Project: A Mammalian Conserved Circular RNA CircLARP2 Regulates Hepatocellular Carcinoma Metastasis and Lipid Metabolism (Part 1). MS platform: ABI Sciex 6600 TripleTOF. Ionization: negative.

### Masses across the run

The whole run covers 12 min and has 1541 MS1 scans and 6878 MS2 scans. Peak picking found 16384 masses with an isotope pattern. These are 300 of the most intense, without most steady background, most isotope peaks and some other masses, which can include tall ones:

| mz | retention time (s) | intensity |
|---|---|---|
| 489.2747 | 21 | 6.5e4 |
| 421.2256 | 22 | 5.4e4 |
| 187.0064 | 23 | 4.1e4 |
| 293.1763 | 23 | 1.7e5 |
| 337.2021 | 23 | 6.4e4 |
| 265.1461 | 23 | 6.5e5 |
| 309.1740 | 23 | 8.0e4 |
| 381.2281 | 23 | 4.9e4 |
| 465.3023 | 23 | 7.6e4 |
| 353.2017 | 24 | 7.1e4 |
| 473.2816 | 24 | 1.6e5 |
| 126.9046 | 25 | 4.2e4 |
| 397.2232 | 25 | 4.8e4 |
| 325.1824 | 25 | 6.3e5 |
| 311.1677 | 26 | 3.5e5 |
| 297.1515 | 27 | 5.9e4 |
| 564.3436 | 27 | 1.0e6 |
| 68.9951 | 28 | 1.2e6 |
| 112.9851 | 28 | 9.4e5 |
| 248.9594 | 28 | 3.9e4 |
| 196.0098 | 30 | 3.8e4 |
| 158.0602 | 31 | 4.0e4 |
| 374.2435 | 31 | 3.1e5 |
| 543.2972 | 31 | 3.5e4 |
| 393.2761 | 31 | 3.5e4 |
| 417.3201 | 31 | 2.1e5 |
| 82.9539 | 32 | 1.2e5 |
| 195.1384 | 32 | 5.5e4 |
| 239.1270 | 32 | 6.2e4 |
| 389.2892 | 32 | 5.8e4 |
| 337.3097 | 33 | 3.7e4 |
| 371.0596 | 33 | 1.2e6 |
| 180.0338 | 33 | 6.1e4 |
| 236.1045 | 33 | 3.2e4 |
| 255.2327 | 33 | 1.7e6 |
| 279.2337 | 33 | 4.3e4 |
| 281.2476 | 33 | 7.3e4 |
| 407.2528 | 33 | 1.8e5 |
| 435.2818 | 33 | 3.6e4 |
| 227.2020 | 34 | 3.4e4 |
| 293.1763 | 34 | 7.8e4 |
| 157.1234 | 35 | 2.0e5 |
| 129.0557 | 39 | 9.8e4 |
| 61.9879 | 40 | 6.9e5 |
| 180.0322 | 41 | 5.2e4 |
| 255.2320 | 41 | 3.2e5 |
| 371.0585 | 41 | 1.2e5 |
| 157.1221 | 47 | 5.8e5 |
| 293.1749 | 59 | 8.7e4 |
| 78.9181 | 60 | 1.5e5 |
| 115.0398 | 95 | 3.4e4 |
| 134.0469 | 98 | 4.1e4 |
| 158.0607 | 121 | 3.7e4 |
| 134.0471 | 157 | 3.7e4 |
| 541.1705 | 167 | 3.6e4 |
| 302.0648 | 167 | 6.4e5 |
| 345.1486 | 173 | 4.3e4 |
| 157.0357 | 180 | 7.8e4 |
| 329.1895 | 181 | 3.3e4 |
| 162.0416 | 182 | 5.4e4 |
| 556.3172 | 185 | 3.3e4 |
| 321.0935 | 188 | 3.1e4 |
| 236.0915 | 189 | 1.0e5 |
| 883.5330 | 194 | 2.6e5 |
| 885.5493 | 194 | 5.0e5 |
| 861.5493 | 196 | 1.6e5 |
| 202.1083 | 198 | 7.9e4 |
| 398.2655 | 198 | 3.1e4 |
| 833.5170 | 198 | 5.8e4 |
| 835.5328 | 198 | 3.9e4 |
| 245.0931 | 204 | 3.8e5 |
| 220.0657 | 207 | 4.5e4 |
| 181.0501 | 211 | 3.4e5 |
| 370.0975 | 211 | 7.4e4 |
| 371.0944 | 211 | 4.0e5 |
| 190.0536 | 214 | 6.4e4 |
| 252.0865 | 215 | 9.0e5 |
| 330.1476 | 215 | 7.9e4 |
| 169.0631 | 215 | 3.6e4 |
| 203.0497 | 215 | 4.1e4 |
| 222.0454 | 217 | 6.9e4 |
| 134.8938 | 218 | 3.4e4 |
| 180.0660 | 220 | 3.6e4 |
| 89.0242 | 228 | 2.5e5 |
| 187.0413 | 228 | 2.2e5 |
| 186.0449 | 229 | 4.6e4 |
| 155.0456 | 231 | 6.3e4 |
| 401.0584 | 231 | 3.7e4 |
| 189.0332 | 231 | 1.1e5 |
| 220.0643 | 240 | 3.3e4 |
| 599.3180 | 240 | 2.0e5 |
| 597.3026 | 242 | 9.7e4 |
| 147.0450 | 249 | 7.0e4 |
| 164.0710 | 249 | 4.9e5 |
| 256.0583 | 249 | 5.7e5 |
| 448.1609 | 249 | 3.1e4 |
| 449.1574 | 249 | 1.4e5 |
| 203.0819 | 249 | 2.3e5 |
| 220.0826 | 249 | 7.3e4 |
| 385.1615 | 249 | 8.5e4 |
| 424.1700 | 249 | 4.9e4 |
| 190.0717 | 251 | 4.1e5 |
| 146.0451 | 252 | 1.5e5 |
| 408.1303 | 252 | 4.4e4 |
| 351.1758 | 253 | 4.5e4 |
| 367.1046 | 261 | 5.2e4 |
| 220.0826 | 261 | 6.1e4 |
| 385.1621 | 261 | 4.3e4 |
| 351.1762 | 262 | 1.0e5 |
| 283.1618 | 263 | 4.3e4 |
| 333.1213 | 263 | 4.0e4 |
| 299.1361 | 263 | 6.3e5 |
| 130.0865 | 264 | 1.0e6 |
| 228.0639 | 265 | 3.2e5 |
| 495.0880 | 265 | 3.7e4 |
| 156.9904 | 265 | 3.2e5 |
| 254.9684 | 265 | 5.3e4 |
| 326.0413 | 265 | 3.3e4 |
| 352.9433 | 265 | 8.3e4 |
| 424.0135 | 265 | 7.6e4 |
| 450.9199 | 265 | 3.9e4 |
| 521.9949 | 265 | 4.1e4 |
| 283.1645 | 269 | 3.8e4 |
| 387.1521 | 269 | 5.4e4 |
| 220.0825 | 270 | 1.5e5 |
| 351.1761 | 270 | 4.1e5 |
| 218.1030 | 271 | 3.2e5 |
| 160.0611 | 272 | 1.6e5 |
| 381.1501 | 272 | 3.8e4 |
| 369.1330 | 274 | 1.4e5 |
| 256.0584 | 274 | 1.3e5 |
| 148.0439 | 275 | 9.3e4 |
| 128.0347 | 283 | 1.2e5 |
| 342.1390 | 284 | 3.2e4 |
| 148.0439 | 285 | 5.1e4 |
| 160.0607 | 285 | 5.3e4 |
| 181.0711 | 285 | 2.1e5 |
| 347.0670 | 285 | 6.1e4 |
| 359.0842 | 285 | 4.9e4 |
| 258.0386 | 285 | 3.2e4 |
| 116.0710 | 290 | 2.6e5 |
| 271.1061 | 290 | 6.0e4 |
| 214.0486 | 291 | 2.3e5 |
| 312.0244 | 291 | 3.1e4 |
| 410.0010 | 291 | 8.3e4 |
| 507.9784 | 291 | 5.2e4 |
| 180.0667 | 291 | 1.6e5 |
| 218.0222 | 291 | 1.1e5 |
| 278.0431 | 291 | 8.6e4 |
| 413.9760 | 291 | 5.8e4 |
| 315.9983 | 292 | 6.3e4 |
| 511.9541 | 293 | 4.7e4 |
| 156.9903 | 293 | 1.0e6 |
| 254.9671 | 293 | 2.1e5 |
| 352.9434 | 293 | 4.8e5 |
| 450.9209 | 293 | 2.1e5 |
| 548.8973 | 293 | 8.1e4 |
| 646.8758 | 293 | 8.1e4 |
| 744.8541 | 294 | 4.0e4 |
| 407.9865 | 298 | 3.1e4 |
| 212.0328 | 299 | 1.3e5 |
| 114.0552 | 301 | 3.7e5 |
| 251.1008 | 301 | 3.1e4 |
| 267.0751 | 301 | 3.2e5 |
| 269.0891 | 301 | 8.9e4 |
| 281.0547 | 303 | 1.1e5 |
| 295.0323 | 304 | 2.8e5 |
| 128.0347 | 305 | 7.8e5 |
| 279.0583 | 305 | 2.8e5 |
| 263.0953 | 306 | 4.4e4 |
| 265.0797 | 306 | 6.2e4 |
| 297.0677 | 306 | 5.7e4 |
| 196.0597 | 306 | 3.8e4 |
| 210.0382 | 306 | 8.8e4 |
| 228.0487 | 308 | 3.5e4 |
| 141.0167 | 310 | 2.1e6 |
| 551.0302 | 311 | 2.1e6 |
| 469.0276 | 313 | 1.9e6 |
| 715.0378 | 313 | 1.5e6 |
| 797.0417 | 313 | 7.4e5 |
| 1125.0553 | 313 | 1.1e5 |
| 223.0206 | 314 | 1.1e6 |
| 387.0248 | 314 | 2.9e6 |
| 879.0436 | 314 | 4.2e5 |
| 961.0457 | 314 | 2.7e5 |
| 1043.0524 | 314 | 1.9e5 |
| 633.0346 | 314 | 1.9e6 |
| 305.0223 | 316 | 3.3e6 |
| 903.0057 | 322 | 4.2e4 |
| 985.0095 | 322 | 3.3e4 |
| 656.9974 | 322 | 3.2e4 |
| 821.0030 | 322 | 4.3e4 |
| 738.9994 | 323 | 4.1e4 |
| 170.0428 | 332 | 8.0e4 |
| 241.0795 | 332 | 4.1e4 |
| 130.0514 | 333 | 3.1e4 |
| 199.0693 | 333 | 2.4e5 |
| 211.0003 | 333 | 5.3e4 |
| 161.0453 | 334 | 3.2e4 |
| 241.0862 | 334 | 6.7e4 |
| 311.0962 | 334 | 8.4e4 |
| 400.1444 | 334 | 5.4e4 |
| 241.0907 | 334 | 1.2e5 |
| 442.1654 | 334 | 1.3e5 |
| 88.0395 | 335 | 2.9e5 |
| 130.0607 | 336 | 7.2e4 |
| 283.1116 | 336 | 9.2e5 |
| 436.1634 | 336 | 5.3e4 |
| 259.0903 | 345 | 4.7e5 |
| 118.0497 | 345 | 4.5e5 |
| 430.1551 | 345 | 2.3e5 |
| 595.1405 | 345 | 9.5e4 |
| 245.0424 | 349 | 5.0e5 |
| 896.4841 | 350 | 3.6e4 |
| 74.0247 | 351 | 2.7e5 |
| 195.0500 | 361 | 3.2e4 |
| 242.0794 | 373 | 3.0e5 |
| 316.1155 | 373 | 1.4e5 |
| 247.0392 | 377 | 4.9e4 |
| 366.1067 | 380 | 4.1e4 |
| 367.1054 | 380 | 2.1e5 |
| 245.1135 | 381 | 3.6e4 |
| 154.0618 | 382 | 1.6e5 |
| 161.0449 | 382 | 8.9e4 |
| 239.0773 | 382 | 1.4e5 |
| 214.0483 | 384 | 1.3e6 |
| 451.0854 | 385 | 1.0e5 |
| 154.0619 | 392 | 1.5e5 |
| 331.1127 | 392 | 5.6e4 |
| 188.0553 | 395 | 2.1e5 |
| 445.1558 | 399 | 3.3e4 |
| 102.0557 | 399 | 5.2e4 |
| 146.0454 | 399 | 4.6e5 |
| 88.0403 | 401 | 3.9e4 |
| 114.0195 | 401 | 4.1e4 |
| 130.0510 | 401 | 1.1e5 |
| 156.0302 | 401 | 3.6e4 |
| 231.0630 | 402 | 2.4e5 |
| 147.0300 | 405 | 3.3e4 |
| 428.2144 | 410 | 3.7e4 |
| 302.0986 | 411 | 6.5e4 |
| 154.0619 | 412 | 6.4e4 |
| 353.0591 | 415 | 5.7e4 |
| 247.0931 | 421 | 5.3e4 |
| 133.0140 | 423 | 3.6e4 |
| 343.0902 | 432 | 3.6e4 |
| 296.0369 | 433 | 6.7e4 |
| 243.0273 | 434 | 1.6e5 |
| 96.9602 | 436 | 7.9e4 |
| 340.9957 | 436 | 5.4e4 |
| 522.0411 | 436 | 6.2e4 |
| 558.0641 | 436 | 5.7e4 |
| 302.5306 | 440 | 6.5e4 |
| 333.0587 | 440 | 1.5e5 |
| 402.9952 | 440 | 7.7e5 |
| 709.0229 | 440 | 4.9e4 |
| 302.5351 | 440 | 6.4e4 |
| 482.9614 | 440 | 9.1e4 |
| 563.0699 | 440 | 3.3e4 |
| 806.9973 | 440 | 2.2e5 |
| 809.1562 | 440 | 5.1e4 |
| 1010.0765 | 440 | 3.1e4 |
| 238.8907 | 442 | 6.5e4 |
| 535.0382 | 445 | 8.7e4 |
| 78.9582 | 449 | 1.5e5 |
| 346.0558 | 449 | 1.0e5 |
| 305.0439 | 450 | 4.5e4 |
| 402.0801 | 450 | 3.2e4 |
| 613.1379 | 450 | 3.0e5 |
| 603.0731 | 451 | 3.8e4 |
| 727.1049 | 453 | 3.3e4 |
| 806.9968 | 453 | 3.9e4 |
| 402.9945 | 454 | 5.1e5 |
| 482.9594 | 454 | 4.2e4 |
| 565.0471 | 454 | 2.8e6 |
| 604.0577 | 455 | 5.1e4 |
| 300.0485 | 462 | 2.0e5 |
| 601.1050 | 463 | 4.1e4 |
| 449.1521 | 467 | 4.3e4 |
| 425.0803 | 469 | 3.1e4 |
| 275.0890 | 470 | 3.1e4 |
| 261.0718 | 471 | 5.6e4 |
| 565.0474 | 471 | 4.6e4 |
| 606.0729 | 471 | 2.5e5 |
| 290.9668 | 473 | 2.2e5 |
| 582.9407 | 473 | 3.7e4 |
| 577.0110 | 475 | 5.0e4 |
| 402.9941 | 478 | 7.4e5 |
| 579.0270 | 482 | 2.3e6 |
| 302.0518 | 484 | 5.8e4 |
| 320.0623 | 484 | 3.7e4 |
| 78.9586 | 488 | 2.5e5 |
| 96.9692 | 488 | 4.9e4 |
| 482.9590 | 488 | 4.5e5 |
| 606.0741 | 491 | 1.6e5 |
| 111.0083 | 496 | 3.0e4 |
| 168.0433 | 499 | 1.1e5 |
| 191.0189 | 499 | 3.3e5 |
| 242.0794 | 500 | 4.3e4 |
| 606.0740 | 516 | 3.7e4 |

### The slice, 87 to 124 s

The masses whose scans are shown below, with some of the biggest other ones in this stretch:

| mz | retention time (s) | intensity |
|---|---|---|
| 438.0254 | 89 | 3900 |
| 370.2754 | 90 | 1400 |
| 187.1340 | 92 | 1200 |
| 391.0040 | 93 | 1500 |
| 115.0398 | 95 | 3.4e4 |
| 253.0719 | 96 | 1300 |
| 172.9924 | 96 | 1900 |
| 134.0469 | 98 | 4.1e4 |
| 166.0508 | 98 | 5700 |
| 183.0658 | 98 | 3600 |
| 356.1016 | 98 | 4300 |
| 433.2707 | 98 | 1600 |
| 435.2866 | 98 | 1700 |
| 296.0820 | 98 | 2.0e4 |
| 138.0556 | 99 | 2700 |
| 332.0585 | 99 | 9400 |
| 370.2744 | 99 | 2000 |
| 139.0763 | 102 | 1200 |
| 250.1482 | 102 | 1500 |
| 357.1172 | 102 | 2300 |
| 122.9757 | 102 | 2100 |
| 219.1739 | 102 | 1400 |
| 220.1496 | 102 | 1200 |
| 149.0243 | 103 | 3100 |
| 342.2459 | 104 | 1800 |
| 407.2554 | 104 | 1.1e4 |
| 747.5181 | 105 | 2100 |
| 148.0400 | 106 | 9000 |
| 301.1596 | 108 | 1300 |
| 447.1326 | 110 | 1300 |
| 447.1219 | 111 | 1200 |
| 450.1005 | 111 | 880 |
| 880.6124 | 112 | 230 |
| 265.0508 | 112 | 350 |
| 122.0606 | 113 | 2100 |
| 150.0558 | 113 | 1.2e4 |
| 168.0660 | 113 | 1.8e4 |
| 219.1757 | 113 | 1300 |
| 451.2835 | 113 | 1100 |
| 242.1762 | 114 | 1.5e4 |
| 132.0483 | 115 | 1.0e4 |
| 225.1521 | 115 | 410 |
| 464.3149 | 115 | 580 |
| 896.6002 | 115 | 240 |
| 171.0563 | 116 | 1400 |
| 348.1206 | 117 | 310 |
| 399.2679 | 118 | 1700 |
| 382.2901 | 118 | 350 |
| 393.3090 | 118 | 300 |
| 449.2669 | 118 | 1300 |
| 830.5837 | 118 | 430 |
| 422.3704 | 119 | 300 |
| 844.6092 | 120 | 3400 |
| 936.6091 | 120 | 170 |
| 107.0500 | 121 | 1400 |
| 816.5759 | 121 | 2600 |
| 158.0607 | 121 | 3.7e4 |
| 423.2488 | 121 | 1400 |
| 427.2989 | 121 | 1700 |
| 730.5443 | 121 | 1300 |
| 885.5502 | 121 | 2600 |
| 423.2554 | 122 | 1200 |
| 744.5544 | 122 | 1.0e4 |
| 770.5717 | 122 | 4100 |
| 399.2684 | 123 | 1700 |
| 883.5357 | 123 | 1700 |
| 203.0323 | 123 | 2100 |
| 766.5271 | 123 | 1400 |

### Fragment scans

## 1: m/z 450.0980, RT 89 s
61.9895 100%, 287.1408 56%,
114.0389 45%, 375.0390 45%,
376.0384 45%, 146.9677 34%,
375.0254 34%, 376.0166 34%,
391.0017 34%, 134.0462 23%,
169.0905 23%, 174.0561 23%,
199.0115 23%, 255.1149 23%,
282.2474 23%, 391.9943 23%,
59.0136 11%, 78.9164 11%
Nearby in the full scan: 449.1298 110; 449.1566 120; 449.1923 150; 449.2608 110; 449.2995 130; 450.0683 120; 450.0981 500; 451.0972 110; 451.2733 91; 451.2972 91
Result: By mass alone: 59.0136 C2H3O2-. Tentative formulas, best first: C19H20N3O8S-, score 0.31. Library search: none. The spectrum may be mixed.

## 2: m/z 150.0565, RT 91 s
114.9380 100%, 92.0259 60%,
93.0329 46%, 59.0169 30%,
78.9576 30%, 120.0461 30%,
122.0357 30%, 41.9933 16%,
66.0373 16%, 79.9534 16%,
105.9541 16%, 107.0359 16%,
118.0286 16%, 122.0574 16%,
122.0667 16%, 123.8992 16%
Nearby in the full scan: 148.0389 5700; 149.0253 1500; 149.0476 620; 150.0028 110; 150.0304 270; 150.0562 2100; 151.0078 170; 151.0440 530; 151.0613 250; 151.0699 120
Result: Ion formula probably C8H8NO2-. A better scan would help confirm this. Some main peaks are unassigned, so the spectrum may be mixed.

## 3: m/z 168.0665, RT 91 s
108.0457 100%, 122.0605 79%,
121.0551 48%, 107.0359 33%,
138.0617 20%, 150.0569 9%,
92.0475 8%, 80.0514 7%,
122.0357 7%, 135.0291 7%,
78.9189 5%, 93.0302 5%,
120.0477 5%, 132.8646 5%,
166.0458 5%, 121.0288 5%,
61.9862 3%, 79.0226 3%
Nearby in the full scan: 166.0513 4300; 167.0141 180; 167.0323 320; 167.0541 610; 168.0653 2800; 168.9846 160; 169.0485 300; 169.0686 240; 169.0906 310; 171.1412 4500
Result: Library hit: pyridoxine; C8H11NO3; [M-H]-; Cc1ncc(CO)c(CO)c1O. No standard was run, so an isomer is possible.
Assigned peaks: 122.0605 C7H8NO- | 108.0457 C6H6NO-

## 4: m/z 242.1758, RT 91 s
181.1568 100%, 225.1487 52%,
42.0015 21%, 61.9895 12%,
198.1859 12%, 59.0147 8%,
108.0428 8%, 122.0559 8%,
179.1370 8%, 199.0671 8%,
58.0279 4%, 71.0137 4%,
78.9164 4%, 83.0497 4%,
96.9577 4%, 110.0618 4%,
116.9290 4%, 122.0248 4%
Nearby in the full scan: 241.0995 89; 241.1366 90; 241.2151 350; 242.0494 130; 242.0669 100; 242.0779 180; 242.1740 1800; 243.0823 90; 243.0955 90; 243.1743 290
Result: Ion formula probably C13H24NO3-. Some main peaks are unassigned, so the spectrum may be mixed.

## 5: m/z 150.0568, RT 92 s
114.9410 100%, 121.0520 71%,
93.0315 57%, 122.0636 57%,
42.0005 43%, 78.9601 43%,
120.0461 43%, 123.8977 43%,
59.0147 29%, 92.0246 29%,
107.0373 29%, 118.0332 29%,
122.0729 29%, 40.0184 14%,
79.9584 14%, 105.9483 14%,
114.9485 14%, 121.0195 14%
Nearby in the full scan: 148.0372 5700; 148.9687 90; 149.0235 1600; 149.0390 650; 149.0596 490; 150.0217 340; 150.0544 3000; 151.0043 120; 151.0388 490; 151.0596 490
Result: Likely formula C8H9NO2 ([M-H]-, ion C8H8NO2-). Some main peaks are unassigned, so the spectrum may be mixed.

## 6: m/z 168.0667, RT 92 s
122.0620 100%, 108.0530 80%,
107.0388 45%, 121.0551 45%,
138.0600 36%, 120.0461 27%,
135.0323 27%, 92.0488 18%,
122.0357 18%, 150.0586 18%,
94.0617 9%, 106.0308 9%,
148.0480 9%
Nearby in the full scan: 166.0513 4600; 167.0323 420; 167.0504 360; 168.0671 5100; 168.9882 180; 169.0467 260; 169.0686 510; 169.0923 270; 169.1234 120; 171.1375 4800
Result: Composition C8H10NO3-; not identified further. Estimated probability 1.00.
Assigned peaks: 122.0620 C7H8NO- | 120.0461 C7H6NO- | 106.0308 C6H4NO-

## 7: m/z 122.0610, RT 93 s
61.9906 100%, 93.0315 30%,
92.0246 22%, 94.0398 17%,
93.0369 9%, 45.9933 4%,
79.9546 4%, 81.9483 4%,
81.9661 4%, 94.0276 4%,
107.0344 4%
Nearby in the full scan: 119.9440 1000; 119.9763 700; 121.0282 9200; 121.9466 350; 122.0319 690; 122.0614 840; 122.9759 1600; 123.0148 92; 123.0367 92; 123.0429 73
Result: Elutes with scan 3, whose fragments include this mass, so it may be a piece formed before the scan. From this scan alone: Ion formula probably C7H8NO-. Some main peaks are unassigned, so the spectrum may be mixed. The spectrum may be mixed.

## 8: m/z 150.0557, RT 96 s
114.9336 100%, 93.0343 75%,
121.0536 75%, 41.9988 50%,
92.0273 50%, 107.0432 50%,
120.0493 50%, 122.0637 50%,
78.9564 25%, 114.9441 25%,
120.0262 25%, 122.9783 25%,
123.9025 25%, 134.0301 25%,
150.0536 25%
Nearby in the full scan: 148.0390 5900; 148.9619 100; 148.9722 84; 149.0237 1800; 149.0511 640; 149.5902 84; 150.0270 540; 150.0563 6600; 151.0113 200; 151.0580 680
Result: Ion formula probably C8H8NO2-. Some main peaks are unassigned, so the spectrum may be mixed.

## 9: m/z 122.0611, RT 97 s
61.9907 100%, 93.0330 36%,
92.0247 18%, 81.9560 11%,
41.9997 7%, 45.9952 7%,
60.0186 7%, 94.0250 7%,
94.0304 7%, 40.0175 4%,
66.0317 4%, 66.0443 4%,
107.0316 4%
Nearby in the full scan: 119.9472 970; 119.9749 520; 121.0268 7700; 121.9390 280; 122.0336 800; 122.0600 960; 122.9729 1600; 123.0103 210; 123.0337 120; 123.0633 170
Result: Comes out with scan 3, which has this ion among its fragments, so it may be a piece broken off in the ion source. Going by this scan only: Ion formula probably C7H8NO-. Some main peaks are unassigned, so the spectrum may be mixed. The spectrum may be mixed.

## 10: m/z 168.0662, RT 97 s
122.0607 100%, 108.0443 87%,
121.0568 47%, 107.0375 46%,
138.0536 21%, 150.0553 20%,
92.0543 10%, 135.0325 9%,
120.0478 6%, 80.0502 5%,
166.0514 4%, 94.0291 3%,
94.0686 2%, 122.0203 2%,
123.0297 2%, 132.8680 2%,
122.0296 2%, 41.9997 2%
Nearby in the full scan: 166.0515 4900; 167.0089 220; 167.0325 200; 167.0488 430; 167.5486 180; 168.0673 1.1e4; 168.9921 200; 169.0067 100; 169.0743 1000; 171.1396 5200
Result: [M-H]- of pyridoxine (C8H11NO3); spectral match. Cc1ncc(CO)c(CO)c1O Isomers are not excluded.
Assigned peaks: 150.0553 C8H8NO2- | 122.0607 C7H8NO- | 108.0443 C6H6NO- | 94.0291 C5H4NO- | 80.0502 C5H6N-

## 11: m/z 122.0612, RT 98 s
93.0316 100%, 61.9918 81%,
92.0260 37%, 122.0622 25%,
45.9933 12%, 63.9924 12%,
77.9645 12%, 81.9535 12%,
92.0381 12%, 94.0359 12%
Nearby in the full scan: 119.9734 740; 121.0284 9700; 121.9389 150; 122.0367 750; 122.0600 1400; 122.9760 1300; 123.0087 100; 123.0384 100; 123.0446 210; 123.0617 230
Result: Elutes with scan 3, which has this ion among its fragments, so it may be a piece formed before the scan. From this scan alone: Ion formula probably C7H8NO-. Some main peaks are unassigned, so the spectrum may be mixed.

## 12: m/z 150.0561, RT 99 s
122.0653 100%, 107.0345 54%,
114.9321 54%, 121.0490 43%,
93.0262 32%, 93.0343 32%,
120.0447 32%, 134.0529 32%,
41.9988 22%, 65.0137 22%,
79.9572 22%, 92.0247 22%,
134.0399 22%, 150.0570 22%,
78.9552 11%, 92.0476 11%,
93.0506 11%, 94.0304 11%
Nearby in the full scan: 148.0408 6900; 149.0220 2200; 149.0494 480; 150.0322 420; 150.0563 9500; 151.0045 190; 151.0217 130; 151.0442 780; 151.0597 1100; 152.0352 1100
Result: Appears at about the same time as scan 10, which has this ion among its fragments, so it may be a piece broken off in the ion source. Going by this scan only: Likely formula C8H9NO2 ([M-H]-, ion C8H8NO2-). Some main peaks are unassigned, so the spectrum may be mixed.

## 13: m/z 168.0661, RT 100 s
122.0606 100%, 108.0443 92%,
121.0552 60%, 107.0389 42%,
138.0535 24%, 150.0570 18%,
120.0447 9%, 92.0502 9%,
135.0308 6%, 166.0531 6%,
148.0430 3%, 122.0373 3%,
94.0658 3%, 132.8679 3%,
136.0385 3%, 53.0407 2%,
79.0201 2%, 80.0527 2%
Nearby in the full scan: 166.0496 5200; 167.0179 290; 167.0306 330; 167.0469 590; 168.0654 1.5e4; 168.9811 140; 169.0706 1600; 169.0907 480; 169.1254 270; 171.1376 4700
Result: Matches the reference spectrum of pyridoxine. Formula C8H11NO3, ion [M-H]-, structure c1(C)ncc(CO)c(CO)c1O.
Assigned peaks: 150.0570 C8H8NO2- | 122.0606 C7H8NO- | 120.0447 C7H6NO- | 108.0443 C6H6NO- | 94.0658 C6H8N- | 92.0502 C6H6N-

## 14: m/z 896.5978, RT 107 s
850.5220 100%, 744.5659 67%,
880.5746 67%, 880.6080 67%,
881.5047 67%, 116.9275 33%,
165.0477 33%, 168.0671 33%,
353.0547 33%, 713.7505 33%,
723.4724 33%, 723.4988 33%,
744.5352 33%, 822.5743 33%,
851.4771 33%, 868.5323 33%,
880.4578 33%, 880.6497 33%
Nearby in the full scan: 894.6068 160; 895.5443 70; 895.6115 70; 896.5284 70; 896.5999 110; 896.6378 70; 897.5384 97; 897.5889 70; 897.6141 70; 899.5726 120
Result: Composition C49H87NO11P-; not identified further. Another ion of the same compound would help confirm this. The spectrum may be mixed.

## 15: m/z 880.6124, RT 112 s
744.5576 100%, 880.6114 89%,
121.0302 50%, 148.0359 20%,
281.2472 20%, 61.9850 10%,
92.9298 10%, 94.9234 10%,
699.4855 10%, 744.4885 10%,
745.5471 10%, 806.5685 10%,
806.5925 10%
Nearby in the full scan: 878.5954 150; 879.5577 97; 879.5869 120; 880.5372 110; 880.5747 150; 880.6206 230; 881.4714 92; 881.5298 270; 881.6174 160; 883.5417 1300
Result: Ion formula probably C49H87NO10P-. A better scan would help confirm this. Estimated probability 0.80. The spectrum may be mixed.
Assigned peaks: 880.6114 C49H87NO10P- (precursor) | 806.5685 C46H81NO8P- | 744.4885 C39H71NO10P- | 281.2472 C18H33O2- | 121.0302 C7H5O2-

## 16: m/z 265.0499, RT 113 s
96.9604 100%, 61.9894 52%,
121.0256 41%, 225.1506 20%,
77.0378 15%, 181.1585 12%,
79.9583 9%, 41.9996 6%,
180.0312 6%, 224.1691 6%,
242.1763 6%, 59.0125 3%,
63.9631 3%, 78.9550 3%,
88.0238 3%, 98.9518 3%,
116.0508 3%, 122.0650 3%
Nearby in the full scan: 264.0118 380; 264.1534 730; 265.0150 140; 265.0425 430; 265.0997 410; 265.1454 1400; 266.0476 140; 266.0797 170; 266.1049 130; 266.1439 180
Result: Tentative formulas, best first: C8H13N2O6S-, score 0.23. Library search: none.

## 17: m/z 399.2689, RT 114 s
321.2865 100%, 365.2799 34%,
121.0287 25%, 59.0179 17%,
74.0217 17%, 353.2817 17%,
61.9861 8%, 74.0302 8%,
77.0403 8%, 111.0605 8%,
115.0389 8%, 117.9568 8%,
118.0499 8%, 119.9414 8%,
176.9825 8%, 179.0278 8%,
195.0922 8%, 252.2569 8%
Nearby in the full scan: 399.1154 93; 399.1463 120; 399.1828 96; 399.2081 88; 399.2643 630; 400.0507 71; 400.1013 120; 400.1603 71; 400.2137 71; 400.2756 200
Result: Losses from the precursor: H2S to 365.2799. By mass alone: 118.0499 C4H8NO3-, 77.0403 C6H5-. No confident formula. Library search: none.

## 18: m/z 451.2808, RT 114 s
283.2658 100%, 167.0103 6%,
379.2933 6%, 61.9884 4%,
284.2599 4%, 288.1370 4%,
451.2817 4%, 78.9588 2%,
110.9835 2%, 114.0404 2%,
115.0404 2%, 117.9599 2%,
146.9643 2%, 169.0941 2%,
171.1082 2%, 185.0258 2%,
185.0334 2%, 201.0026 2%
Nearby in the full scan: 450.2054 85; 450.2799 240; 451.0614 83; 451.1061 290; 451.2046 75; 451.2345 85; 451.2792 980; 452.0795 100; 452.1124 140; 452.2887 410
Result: [M-H]- of C22H45O7P; a weak lead is CCCCCCCCCCCCCCCCCC(=O)OCC(O)COP(=O)(O)OC or something close to it. A better scan would help confirm this. Estimated probability 0.65.
Assigned peaks: 451.2817 C22H44O7P- (precursor) | 283.2658 C18H35O2- | 167.0103 C4H8O5P-

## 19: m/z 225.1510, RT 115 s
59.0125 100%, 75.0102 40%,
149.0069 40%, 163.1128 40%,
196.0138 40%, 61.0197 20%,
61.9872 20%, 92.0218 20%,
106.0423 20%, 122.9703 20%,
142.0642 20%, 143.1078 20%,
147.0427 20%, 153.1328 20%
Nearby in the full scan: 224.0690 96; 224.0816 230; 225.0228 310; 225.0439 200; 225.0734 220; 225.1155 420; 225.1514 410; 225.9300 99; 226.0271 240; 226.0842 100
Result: By mass alone: 75.0102 C2H3O3-. No confident formula. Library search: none. The spectrum may be mixed.

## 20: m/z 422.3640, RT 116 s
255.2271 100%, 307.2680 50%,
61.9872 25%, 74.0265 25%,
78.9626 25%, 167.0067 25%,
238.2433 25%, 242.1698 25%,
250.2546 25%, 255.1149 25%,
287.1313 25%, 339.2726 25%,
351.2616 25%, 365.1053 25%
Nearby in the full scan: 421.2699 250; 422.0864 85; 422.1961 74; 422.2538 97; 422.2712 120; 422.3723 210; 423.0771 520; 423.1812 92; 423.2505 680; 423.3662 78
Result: Ion formula probably C26H48NO3-. A better scan would help confirm this. Some main peaks are unassigned, so the spectrum may be mixed.

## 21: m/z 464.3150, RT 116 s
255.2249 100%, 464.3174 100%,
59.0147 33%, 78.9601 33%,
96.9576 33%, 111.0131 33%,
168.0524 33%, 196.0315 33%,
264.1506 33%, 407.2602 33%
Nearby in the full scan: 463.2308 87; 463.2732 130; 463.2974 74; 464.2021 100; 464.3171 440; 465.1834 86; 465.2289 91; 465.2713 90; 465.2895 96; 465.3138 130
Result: Ion formula probably C23H47NO6P-. A better scan would help confirm this. Estimated probability 0.73. The spectrum may be mixed.
Assigned peaks: 464.3174 C23H47NO6P- (precursor) | 78.9601 O3P- | 59.0147 C2H3O2-

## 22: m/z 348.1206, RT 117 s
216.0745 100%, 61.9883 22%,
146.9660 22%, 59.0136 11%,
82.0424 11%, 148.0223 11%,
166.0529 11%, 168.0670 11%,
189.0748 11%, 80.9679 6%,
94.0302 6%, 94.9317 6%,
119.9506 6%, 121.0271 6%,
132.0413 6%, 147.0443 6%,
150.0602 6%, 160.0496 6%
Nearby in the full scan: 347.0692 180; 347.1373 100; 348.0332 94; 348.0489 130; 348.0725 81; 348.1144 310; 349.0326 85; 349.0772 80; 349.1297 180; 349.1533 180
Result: Ion formula probably C16H18N3O6-. A better scan would help confirm this. Estimated probability 0.80.
Assigned peaks: 168.0670 C8H10NO3- | 147.0443 C9H7O2- | 132.0413 C3H6N3O3- | 94.0302 C5H4NO- | 59.0136 C2H3O2-

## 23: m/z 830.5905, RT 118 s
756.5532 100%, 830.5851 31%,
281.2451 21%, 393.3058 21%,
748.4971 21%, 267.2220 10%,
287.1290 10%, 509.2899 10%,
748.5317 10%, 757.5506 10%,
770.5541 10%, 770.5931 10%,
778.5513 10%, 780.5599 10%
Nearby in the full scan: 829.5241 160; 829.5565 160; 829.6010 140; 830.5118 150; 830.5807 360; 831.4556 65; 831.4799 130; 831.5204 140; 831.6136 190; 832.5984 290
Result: Composition C45H85NO10P-; not identified further. Estimated probability 0.96. Likely class: Glycerophospholipids.
Assigned peaks: 830.5851 C45H85NO10P- (precursor) | 756.5532 C42H79NO8P- | 509.2899 C24H46O9P-

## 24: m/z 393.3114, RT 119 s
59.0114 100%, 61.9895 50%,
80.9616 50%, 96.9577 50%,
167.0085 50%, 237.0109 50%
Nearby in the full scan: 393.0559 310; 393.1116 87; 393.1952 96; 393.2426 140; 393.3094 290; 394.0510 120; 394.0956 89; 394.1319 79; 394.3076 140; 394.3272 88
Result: Ion formula probably C21H46O4P-. May be an in-source fragment. Some main peaks are unassigned, so the spectrum may be mixed. The spectrum may be mixed.

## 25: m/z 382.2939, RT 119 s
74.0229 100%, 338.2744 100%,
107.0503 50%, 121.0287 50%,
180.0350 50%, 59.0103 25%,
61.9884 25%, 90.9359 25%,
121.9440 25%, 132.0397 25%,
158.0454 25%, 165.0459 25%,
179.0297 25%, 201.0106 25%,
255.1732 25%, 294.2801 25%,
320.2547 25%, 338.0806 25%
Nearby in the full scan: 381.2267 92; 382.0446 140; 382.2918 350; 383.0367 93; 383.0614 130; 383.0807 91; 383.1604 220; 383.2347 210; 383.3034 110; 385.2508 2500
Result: Ion formula probably C22H40NO4-. A better scan would help confirm this. Some main peaks are unassigned, so the spectrum may be mixed. The spectrum may be mixed.

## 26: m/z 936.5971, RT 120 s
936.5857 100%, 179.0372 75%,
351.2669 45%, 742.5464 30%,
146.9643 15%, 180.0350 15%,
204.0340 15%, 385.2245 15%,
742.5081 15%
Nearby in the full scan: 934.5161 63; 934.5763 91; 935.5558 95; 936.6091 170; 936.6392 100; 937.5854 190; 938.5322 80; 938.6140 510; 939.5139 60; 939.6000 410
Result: A weak lead: PS 43:6, C49H84NO10P, [M+CH3COO]-. Estimated probability 0.57.
Assigned peaks: 936.5857 C51H87NO12P- (precursor) | 385.2245 C20H33O7-

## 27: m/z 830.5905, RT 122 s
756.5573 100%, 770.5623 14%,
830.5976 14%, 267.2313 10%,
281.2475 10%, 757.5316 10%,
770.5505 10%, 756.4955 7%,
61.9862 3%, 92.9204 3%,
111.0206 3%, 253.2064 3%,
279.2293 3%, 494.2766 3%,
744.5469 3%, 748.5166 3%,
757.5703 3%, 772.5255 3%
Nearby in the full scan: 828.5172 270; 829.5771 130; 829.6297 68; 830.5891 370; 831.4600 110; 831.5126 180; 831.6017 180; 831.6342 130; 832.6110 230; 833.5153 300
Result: Composition C45H85NO10P-; not identified further. Estimated probability 0.98.
Assigned peaks: 830.5976 C45H85NO10P- (precursor) | 757.5316 C42H78O9P- | 281.2475 C18H33O2- | 267.2313 C17H31O2-

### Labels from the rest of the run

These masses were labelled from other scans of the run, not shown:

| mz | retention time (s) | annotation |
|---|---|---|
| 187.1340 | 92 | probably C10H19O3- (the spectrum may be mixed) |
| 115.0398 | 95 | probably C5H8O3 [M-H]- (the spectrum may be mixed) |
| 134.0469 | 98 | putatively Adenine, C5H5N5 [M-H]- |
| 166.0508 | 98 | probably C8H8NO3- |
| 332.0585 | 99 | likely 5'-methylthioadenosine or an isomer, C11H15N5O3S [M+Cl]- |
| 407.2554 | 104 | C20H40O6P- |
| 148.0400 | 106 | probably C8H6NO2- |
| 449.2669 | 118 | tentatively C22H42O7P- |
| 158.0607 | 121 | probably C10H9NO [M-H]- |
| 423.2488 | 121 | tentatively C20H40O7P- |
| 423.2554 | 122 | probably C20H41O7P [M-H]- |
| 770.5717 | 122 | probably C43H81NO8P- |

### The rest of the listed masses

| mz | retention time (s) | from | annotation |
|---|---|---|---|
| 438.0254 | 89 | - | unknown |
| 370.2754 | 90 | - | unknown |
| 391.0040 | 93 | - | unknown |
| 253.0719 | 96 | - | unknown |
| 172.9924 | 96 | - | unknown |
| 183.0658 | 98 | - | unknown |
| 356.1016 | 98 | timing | probably [M+CH3COO]- of the molecule that gives 332.0585 (likely 5'-methylthioadenosine or an isomer) |
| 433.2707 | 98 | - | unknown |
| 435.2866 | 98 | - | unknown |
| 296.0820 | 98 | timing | probably [M-H]- of the molecule that gives 332.0585 (likely 5'-methylthioadenosine or an isomer) |
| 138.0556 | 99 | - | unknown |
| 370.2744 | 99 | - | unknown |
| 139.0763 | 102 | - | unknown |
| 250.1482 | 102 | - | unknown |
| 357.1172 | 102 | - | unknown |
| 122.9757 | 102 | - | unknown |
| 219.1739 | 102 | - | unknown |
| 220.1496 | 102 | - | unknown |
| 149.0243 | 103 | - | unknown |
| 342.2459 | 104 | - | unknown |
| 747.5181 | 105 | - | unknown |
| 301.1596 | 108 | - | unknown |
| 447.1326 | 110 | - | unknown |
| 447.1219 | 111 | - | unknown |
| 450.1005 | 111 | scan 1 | unknown |
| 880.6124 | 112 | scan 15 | tentatively C49H87NO10P- (the spectrum may be mixed) |
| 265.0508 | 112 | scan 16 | unknown |
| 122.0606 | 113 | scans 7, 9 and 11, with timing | C7H8NO-, probably an in-source fragment of the molecule that gives 168.0660 (putatively pyridoxine) |
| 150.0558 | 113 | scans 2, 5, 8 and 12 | probably C8H9NO2 [M-H]- (the spectrum may be mixed) |
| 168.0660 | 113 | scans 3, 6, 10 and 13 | putatively pyridoxine, C8H11NO3 [M-H]- |
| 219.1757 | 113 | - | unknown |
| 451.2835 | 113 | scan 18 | tentatively CCCCCCCCCCCCCCCCCC(=O)OCC(O)COP(=O)(O)OC or an isomer, C22H45O7P [M-H]- |
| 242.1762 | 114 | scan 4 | tentatively C13H24NO3- (the spectrum may be mixed) |
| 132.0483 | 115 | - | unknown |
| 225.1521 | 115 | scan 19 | unknown |
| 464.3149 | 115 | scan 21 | tentatively C23H47NO6P- (the spectrum may be mixed) |
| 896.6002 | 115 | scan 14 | probably C49H87NO11P- (the spectrum may be mixed) |
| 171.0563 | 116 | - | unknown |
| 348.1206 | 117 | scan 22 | tentatively C16H18N3O6- |
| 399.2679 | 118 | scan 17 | unknown |
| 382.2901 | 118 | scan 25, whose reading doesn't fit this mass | unknown |
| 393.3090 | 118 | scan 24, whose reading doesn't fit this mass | unknown |
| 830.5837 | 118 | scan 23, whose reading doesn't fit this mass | unknown |
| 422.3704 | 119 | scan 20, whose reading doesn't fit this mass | unknown |
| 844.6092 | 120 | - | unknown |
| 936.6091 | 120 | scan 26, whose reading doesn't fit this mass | unknown |
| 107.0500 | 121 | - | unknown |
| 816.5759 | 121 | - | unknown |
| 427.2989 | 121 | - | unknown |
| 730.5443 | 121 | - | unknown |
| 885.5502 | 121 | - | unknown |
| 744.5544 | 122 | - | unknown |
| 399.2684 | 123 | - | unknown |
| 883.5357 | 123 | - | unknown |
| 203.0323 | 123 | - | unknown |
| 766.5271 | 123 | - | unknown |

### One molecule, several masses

- At 99 s, 3 masses probably come from one molecule, likely 5'-methylthioadenosine or an isomer (C11H15N5O3S): 332.0585 [M+Cl]-, 296.0820 [M-H]- and 356.1016 [M+CH3COO]-.
- At 113 s, 2 masses probably come from one molecule, putatively pyridoxine (C8H11NO3): 168.0660 [M-H]- and 122.0606 fragment.